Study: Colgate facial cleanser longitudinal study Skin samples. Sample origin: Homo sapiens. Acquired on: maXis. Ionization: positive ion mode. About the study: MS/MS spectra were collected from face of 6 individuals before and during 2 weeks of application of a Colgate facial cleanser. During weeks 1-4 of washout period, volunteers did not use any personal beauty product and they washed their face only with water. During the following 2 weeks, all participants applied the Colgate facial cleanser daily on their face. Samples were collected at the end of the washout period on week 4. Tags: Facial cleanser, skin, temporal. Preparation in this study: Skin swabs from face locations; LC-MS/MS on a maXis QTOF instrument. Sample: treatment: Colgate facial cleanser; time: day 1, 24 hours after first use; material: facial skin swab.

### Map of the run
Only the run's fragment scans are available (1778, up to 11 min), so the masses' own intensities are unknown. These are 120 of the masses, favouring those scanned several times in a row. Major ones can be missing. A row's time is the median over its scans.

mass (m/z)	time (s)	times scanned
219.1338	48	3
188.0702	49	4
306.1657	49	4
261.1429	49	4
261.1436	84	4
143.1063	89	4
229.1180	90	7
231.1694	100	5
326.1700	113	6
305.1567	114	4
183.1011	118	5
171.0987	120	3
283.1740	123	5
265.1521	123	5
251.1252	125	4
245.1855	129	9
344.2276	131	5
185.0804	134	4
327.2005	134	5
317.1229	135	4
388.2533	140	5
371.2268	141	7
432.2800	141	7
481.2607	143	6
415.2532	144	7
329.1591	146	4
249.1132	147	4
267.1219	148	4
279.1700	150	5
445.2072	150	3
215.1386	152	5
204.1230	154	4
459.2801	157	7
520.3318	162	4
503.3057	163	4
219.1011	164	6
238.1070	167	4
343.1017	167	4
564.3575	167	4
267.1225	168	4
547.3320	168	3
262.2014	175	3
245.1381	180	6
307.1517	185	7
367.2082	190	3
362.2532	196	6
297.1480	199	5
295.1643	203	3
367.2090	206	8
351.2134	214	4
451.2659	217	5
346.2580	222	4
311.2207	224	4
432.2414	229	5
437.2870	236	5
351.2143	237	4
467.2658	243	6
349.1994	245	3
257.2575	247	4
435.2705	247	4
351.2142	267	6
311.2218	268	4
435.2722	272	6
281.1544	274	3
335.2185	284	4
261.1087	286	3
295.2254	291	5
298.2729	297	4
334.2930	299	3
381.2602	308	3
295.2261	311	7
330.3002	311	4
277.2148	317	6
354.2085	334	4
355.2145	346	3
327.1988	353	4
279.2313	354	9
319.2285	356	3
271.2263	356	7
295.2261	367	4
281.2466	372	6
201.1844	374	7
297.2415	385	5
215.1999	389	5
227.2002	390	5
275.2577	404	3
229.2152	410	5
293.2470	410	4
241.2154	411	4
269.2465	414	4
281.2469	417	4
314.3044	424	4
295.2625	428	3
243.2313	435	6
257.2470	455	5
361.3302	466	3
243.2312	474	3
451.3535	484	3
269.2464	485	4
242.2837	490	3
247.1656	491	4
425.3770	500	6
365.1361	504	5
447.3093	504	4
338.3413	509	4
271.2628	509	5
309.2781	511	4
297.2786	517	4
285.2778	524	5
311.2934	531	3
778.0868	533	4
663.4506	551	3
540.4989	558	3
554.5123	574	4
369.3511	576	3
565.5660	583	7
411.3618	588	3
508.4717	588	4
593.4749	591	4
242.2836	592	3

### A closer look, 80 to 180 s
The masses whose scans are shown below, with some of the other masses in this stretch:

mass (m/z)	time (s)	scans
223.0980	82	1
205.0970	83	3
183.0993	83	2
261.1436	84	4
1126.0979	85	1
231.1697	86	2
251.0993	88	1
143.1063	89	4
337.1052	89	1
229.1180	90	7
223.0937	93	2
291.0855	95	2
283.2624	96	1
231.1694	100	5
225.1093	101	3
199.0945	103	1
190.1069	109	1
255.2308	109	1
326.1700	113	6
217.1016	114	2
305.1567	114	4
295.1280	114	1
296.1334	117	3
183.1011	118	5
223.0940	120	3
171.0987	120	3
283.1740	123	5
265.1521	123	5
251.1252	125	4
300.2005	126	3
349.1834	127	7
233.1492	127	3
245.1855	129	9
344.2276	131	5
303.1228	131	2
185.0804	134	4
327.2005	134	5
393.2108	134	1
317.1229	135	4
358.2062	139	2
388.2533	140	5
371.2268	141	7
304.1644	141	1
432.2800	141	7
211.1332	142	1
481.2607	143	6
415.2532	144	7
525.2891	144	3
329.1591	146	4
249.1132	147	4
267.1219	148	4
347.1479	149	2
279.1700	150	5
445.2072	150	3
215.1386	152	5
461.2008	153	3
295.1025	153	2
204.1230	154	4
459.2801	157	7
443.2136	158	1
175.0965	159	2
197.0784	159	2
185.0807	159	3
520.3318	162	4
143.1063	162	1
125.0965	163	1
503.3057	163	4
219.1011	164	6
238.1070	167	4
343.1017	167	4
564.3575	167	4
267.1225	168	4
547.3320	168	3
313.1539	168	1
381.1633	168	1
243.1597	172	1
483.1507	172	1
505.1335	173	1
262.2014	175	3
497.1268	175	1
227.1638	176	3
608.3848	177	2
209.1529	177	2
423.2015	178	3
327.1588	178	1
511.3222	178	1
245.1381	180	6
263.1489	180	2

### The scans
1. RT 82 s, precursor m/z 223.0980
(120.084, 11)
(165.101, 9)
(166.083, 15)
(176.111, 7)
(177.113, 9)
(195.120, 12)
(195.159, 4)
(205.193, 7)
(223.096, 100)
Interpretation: Tentative composition C12H15O4+. This scan alone may not settle the call.

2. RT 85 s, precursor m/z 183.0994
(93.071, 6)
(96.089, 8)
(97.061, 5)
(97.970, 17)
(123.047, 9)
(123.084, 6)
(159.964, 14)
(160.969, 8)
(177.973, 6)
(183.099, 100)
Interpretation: Tentative composition C6H11N6O+. This scan alone may not settle the call.

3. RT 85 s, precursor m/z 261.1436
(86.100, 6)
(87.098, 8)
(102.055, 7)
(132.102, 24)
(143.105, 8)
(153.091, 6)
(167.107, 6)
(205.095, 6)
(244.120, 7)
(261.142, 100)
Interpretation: The ion is C11H21N2O5+. This scan alone may not settle the call.

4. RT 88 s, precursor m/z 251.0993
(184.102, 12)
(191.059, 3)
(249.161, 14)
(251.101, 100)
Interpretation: Tentative composition C10H16N2NaO4+. This scan alone may not settle the call.

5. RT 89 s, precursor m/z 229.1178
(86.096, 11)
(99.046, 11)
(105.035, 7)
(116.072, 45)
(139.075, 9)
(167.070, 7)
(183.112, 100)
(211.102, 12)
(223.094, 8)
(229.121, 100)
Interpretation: Precursor loses CH2O2 to 183.112. Fragments with one fitting formula: 86.096 C5H12N+. Formula: undetermined. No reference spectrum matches.

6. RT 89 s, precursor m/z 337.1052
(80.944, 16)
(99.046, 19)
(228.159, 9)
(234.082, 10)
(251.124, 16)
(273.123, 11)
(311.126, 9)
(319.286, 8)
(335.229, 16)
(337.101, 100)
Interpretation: Tentative composition C18H18NaO5+. Another ion of the same compound would help confirm this.

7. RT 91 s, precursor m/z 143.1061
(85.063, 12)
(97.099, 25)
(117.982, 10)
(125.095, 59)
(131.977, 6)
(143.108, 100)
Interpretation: Ion C8H15O2+, likely [M+H]+ of C8H14O2; structure open.
Annotated peaks: 143.108: C8H15O2+ (precursor) | 125.095: C8H13O+ | 85.063: C5H9O+

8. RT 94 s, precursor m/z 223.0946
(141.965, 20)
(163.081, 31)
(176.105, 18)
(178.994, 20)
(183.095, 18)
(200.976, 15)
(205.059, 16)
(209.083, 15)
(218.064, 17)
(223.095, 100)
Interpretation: Tentative composition C10H16NaO4+. This scan alone may not settle the call. Much of the strong signal is not assigned to this ion.

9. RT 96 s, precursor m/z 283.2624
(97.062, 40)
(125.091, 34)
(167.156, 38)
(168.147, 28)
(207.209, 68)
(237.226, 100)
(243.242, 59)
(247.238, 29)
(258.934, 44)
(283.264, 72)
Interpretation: Tentative composition C18H35O2+. This scan alone may not settle the call. Much of the strong signal is not assigned to this ion.

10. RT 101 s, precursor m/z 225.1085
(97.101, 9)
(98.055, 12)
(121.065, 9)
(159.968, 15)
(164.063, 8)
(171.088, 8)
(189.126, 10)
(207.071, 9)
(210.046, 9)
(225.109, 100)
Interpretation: Tentative composition C10H18NaO4+. This scan alone may not settle the call.

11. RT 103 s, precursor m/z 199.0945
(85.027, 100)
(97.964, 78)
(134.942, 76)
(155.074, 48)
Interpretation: Tentative composition C10H15O4+. This scan alone may not settle the call. Much of the strong signal is not assigned to this ion.

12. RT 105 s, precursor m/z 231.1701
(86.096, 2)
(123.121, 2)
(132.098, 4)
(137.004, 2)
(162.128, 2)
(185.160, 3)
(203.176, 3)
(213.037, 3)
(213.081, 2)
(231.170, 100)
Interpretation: The ion is C11H23N2O3+. This scan alone may not settle the call.

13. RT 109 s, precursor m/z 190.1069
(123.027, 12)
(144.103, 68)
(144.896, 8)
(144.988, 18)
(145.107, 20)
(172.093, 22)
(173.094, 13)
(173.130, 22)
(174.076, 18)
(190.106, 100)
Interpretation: The ion is C8H16NO4+. This scan alone may not settle the call.

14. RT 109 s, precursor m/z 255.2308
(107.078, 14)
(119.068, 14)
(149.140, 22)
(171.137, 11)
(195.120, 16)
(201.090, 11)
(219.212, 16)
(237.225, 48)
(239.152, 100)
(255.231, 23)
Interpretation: Ion C16H31O2+, likely [M+H]+ of C16H30O2; structure open. Much of the strong signal is not assigned to this ion.

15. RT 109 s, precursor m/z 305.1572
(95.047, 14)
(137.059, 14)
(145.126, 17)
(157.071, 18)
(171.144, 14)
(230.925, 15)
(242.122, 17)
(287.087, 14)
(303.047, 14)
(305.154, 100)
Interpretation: Tentative composition C12H26NaO7+. Another ion of the same compound would help confirm this. Much of the strong signal is not assigned to this ion.

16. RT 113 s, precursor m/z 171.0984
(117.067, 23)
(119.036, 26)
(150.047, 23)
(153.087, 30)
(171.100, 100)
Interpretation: Ion C7H16NaO3+, likely [M+Na]+ of C7H16O3; structure open. This scan alone may not settle the call.
Chance of each structure for C7H16O3 [M+Na]+: 0.29 1-ethoxy-2-(2-methoxyethoxy)ethane, CCOCCOCCOC | 0.03 3-(2-ethoxyethoxy)propan-1-ol, CCOCCOCCCO | 0.68 other
Annotated peaks: 171.100: C7H16NaO3+ (precursor) | 153.087: C7H14NaO2+

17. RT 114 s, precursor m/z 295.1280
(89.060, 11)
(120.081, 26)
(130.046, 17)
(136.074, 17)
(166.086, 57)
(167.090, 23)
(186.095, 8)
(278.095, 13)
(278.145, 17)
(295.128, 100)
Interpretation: Ion C14H19N2O5+, likely [M+H]+ of C14H18N2O5; structure open. Likely class: Carboxylic acids and derivatives.
Chance of each structure for C14H18N2O5 [M+H]+: 0.34 Glutamylphenylalanine, NC(CCC(=O)NC(Cc1ccccc1)C(=O)O)C(=O)O | 0.66 other
Annotated peaks: 295.128: C14H19N2O5+ (precursor) | 166.086: C9H12NO2+ | 136.074: C8H10NO+ | 120.081: C8H10N+ | 89.060: C4H9O2+

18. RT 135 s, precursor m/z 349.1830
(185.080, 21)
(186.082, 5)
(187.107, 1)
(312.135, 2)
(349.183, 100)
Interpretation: Tentatively heptaethylene glycol, OCCOCCOCCOCCOCCOCCOCCO (C14H30O8, [M+Na]+). Likely class: Organooxygen compounds. Another ion of the same compound would help confirm this.
Annotated peaks: 349.183: C14H30NaO8+ (precursor) | 185.080: C9H13O4+

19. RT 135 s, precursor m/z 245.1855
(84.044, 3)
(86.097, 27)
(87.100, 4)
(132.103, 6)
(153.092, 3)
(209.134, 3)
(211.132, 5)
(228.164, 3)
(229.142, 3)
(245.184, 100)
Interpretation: Ion C12H25N2O3+, likely [M+H]+ of C12H24N2O3; structure open. Likely class: Carboxylic acids and derivatives.
Chance of each structure for C12H24N2O3 [M+H]+: 0.17 Leucylleucine, CC(C)CC(N)C(=O)NC(CC(C)C)C(=O)O | 0.05 H-Leu-Ile-OH, CCC(C)C(NC(=O)C(N)CC(C)C)C(=O)O | 0.78 other
Annotated peaks: 245.184: C12H25N2O3+ (precursor) | 153.092: C9H13O2+ | 132.103: C6H14NO2+ | 86.097: C5H12N+ | 84.044: C4H6NO+

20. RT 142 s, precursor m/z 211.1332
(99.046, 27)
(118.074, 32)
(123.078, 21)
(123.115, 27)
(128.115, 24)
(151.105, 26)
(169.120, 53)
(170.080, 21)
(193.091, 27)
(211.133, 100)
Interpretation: The ion is C12H19O3+. This scan alone may not settle the call. Much of the strong signal is not assigned to this ion.

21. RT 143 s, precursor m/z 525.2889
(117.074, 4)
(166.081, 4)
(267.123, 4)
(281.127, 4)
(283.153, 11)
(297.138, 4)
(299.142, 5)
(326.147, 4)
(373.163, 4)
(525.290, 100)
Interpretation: The ion is C22H46NaO12+. Another ion of the same compound would help confirm this.

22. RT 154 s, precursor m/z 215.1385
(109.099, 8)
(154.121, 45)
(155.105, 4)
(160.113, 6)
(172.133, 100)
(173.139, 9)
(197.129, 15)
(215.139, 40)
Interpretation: Ion C10H19N2O3+, likely [M+H]+ of C10H18N2O3; structure open.
Chance of each structure for C10H18N2O3 [M+H]+: 0.38 Dethiobiotin, CC1NC(=O)NC1CCCCCC(=O)O | 0.16 2-[1-[(carbamoylamino)methyl]cyclohexyl]acetic acid, NC(=O)NCC1(CC(=O)O)CCCCC1 | 0.46 other
Annotated peaks: 215.139: C10H19N2O3+ (precursor) | 197.129: C10H17N2O2+ | 172.133: C9H18NO2+ | 154.121: C9H16NO+

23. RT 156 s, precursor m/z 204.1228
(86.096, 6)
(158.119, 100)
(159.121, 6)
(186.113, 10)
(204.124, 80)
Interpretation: The ion is C9H18NO4+. Likely class: Carboxylic acids and derivatives.
Annotated peaks: 204.124: C9H18NO4+ (precursor) | 186.113: C9H16NO3+ | 158.119: C8H16NO2+ | 86.096: C5H12N+

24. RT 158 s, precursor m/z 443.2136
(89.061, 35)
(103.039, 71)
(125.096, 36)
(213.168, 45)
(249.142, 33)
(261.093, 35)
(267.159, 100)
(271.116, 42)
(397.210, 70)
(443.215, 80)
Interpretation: Precursor loses CH2O2 to 397.210. Fragments with one fitting formula: 103.039 C4H7O3+, 89.061 C4H9O2+. Formula: undetermined. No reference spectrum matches.

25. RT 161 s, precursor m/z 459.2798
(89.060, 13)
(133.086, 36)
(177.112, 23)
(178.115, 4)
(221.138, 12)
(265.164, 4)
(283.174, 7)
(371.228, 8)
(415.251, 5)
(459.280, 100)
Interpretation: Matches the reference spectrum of decaethylene glycol. Formula C20H42O11, ion [M+H]+, structure OCCOCCOCCOCCOCCOCCOCCOCCOCCOCCO. A positional isomer or stereoisomer could give the same spectrum.
Annotated peaks: 459.280: C20H43O11+ (precursor) | 415.251: C18H39O10+ | 371.228: C16H35O9+ | 283.174: C12H27O7+ | 265.164: C12H25O6+ | 221.138: C10H21O5+ | 177.112: C8H17O4+ | 133.086: C6H13O3+ | 89.060: C4H9O2+

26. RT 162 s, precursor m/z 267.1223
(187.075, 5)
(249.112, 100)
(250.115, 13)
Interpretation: The ion is C14H19O5+.
Annotated peaks: 249.112: C14H17O4+ | 187.075: C12H11O2+

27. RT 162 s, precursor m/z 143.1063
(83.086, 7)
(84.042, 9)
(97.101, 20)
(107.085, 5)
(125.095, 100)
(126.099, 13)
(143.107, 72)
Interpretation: Ion C8H15O2+, likely [M+H]+ of C8H14O2; structure open. Likely class: Lactones.
Chance of each structure for C8H14O2 [M+H]+: 0.21 CCCC1CCCC(=O)O1 | 0.12 gamma-Octanolactone, CCCCC1CCC(=O)O1 | 0.67 other
Annotated peaks: 143.107: C8H15O2+ (precursor) | 125.095: C8H13O+ | 107.085: C8H11+ | 97.101: C7H13+ | 83.086: C6H11+

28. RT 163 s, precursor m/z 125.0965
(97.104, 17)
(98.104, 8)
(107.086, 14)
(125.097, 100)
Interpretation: Appears at about the same time as scan 27, and together they fit one molecule, C8H14O2, as [M+H]+ there and [M+H-H2O]+ here. The ion is then C8H13O+.

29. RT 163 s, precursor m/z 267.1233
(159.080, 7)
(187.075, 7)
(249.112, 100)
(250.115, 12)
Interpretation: Ion C14H19O5+, likely [M+H]+ of C14H18O5; structure open.
Annotated peaks: 249.112: C14H17O4+ | 187.075: C12H11O2+ | 159.080: C11H11O+

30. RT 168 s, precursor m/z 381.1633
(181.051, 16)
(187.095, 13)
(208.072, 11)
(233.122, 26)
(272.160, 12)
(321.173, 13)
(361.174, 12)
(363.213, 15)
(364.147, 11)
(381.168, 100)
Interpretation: Formula: undetermined. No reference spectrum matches.

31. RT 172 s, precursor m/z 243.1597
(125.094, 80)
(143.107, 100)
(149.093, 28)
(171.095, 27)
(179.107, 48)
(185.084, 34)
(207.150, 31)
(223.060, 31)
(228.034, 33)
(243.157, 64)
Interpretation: Tentative composition C13H23O4+. This scan alone may not settle the call. Much of the strong signal is not assigned to this ion.

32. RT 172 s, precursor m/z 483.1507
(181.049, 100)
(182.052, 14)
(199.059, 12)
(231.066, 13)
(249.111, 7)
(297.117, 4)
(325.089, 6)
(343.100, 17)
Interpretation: Tentatively 4-Hydroxy-2-methoxyphenol 1-O-(6-O-syringoyl)glucoside, COc1cc(O)ccc1OC1OC(COC(=O)c2cc(OC)c(O)c(OC)c2)C(O)C(O)C1O or a related isomer (C22H26O12, [M+H]+). Likely class: Tannins.
Chance of each structure for C22H26O12 [M+H]+: 0.20 4-Hydroxy-2-methoxyphenol 1-O-(6-O-syringoyl)glucoside, COc1cc(O)ccc1OC1OC(COC(=O)c2cc(OC)c(O)c(OC)c2)C(O)C(O)C1O | 0.11 COc1cc(OC2OC(COC(=O)c3cc(OC)c(O)c(OC)c3)C(O)C(O)C2O)ccc1O | 0.69 other
Annotated peaks: 343.100: C15H19O9+ | 325.089: C15H17O8+ | 297.117: C11H21O9+ | 249.111: C14H17O4+ | 231.066: C13H11O4+ | 199.059: C9H11O5+ | 181.049: C9H9O4+

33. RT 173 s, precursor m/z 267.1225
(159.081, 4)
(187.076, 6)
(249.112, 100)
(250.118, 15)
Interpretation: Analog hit: Citrinin | CC1=c2c(C)c(O)c(C(=O)O)c(O)c2=COC1C | [M+H]+ | delta +16.0313 | +CH4. (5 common, 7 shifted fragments) Ion C14H19O5+, neutral C14H18O5. The formula is firmer than the structure.
Annotated peaks: 249.112: C14H17O4+ | 187.076: C12H11O2+ | 159.081: C11H11O+

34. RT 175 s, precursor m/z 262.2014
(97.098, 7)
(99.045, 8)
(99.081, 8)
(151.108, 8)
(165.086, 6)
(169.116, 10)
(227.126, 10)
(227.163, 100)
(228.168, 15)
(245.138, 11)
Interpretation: The ion is C13H28NO4+.
Annotated peaks: 227.163: C13H23O3+ | 99.081: C6H11O+ | 99.045: C5H7O2+

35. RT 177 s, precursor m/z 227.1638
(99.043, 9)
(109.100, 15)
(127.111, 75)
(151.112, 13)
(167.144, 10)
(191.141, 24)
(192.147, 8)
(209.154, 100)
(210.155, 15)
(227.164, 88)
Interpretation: The ion is C13H23O3+.
Annotated peaks: 227.164: C13H23O3+ (precursor) | 209.154: C13H21O2+ | 191.141: C13H19O+ | 151.112: C10H15O+ | 127.111: C8H15O+ | 109.100: C8H13+ | 99.043: C5H7O2+

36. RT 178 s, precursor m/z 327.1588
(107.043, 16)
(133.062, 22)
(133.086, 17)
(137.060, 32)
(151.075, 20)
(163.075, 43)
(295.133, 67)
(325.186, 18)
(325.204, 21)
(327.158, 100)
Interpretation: The ion is C20H23O4+.

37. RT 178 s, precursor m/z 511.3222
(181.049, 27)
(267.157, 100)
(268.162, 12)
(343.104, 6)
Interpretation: The ion is C26H48NaO8+.
Annotated peaks: 181.049: C9H9O4+

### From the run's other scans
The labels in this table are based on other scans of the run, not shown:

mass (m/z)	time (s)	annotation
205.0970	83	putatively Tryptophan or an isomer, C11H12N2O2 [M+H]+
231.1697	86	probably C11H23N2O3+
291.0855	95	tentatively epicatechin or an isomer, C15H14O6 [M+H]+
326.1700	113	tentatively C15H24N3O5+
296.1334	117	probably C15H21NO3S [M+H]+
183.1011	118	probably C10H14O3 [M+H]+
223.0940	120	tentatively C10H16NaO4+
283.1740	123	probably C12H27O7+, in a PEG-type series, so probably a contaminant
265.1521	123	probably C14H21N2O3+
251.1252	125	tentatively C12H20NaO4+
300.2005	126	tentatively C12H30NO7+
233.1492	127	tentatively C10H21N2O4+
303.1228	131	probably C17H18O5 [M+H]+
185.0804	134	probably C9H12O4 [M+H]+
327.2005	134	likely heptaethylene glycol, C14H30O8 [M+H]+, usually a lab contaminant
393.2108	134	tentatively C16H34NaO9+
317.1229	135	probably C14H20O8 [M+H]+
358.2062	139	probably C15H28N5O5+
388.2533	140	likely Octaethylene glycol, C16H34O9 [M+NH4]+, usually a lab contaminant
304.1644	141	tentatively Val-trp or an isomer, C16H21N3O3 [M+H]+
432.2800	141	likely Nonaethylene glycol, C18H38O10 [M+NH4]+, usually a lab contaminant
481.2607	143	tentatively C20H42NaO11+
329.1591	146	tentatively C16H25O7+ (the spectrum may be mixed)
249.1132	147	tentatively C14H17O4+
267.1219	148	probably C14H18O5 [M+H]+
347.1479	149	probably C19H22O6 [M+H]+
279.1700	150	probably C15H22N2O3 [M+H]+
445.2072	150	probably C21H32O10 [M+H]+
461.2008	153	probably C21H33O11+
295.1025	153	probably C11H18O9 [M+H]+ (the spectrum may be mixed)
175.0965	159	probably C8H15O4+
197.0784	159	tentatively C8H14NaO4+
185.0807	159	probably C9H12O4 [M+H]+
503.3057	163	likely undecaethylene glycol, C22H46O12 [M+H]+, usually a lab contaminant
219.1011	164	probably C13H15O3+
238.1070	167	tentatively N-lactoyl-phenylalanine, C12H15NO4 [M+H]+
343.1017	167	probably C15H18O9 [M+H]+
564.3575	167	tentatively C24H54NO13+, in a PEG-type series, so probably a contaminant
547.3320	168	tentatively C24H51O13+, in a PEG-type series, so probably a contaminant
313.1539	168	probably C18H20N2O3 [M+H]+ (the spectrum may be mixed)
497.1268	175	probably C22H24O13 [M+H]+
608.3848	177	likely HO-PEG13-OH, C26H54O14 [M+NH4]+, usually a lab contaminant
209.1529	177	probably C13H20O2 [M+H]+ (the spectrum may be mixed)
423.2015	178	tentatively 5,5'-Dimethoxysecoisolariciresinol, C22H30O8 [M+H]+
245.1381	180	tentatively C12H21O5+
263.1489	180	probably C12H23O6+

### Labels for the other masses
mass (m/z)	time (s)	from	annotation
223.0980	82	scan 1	tentatively C12H15O4+
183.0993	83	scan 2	tentatively C6H11N6O+
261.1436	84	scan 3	probably C11H21N2O5+
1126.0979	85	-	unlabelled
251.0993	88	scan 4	tentatively C10H16N2NaO4+
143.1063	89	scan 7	probably C8H14O2 [M+H]+
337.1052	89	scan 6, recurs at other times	tentatively C18H18NaO5+ (perhaps background, or a peak's tail)
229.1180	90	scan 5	unlabelled
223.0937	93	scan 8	tentatively C10H16NaO4+ (the spectrum may be mixed)
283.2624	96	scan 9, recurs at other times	tentatively C18H35O2+ (the spectrum may be mixed) (perhaps background, or a peak's tail)
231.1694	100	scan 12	probably C11H23N2O3+
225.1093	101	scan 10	tentatively C10H18NaO4+
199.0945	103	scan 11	tentatively C10H15O4+ (the spectrum may be mixed)
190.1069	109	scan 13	probably C8H16NO4+
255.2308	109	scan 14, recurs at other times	probably C16H30O2 [M+H]+ (the spectrum may be mixed) (perhaps background, or a peak's tail)
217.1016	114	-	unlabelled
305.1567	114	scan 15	tentatively C12H26NaO7+ (the spectrum may be mixed)
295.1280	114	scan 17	probably C14H18N2O5 [M+H]+
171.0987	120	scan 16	probably C7H16O3 [M+Na]+
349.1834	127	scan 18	tentatively heptaethylene glycol, C14H30O8 [M+Na]+, usually a lab contaminant
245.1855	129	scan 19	probably C12H24N2O3 [M+H]+
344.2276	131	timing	probably [M+NH4]+ of the molecule that gives 327.2005 (likely heptaethylene glycol), usually a lab contaminant
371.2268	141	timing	probably [M+H]+ of the molecule that gives 388.2533 (likely Octaethylene glycol), usually a lab contaminant
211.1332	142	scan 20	probably C12H19O3+ (the spectrum may be mixed)
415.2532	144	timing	probably [M+H]+ of the molecule that gives 432.2800 (likely Nonaethylene glycol), usually a lab contaminant
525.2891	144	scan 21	probably C22H46NaO12+
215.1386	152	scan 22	probably C10H18N2O3 [M+H]+
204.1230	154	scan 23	C9H18NO4+
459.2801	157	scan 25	putatively decaethylene glycol, C20H42O11 [M+H]+, usually a lab contaminant
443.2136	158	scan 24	unlabelled
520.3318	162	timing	probably [M+NH4]+ of the molecule that gives 503.3057 (likely undecaethylene glycol), usually a lab contaminant
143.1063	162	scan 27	probably C8H14O2 [M+H]+
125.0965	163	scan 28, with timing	probably [M+H-H2O]+ of the molecule that gives 143.1063 (C8H14O2)
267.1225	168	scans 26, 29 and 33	probably C14H18O5 [M+H]+
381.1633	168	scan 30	unlabelled
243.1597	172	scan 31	tentatively C13H23O4+ (the spectrum may be mixed)
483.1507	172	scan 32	tentatively 4-Hydroxy-2-methoxyphenol 1-O-(6-O-syringoyl)glucoside or an isomer, C22H26O12 [M+H]+
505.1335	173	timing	probably [M+Na]+ of the molecule that gives 483.1507 (C22H26O12)
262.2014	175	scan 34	C13H28NO4+
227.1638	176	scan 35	C13H23O3+
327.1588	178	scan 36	probably C20H23O4+
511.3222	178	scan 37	C26H48NaO8+

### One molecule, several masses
- At 134 s, 2 masses probably come from one molecule, likely heptaethylene glycol (C14H30O8), usually a lab contaminant: 327.2005 [M+H]+ and 344.2276 [M+NH4]+.
- At 140 s, 2 masses probably come from one molecule, likely Octaethylene glycol (C16H34O9), usually a lab contaminant: 388.2533 [M+NH4]+ and 371.2268 [M+H]+.
- At 141 s, 2 masses probably come from one molecule, likely Nonaethylene glycol (C18H38O10), usually a lab contaminant: 432.2800 [M+NH4]+ and 415.2532 [M+H]+.
- At 162 s, 2 masses probably come from one molecule, C8H14O2: 143.1063 [M+H]+ and 125.0965 [M+H-H2O]+.
- At 163 s, 2 masses probably come from one molecule, likely undecaethylene glycol (C22H46O12), usually a lab contaminant: 503.3057 [M+H]+ and 520.3318 [M+NH4]+.
- At 172 s, 2 masses probably come from one molecule, tentatively 4-Hydroxy-2-methoxyphenol 1-O-(6-O-syringoyl)glucoside or an isomer (C22H26O12): 483.1507 [M+H]+ and 505.1335 [M+Na]+.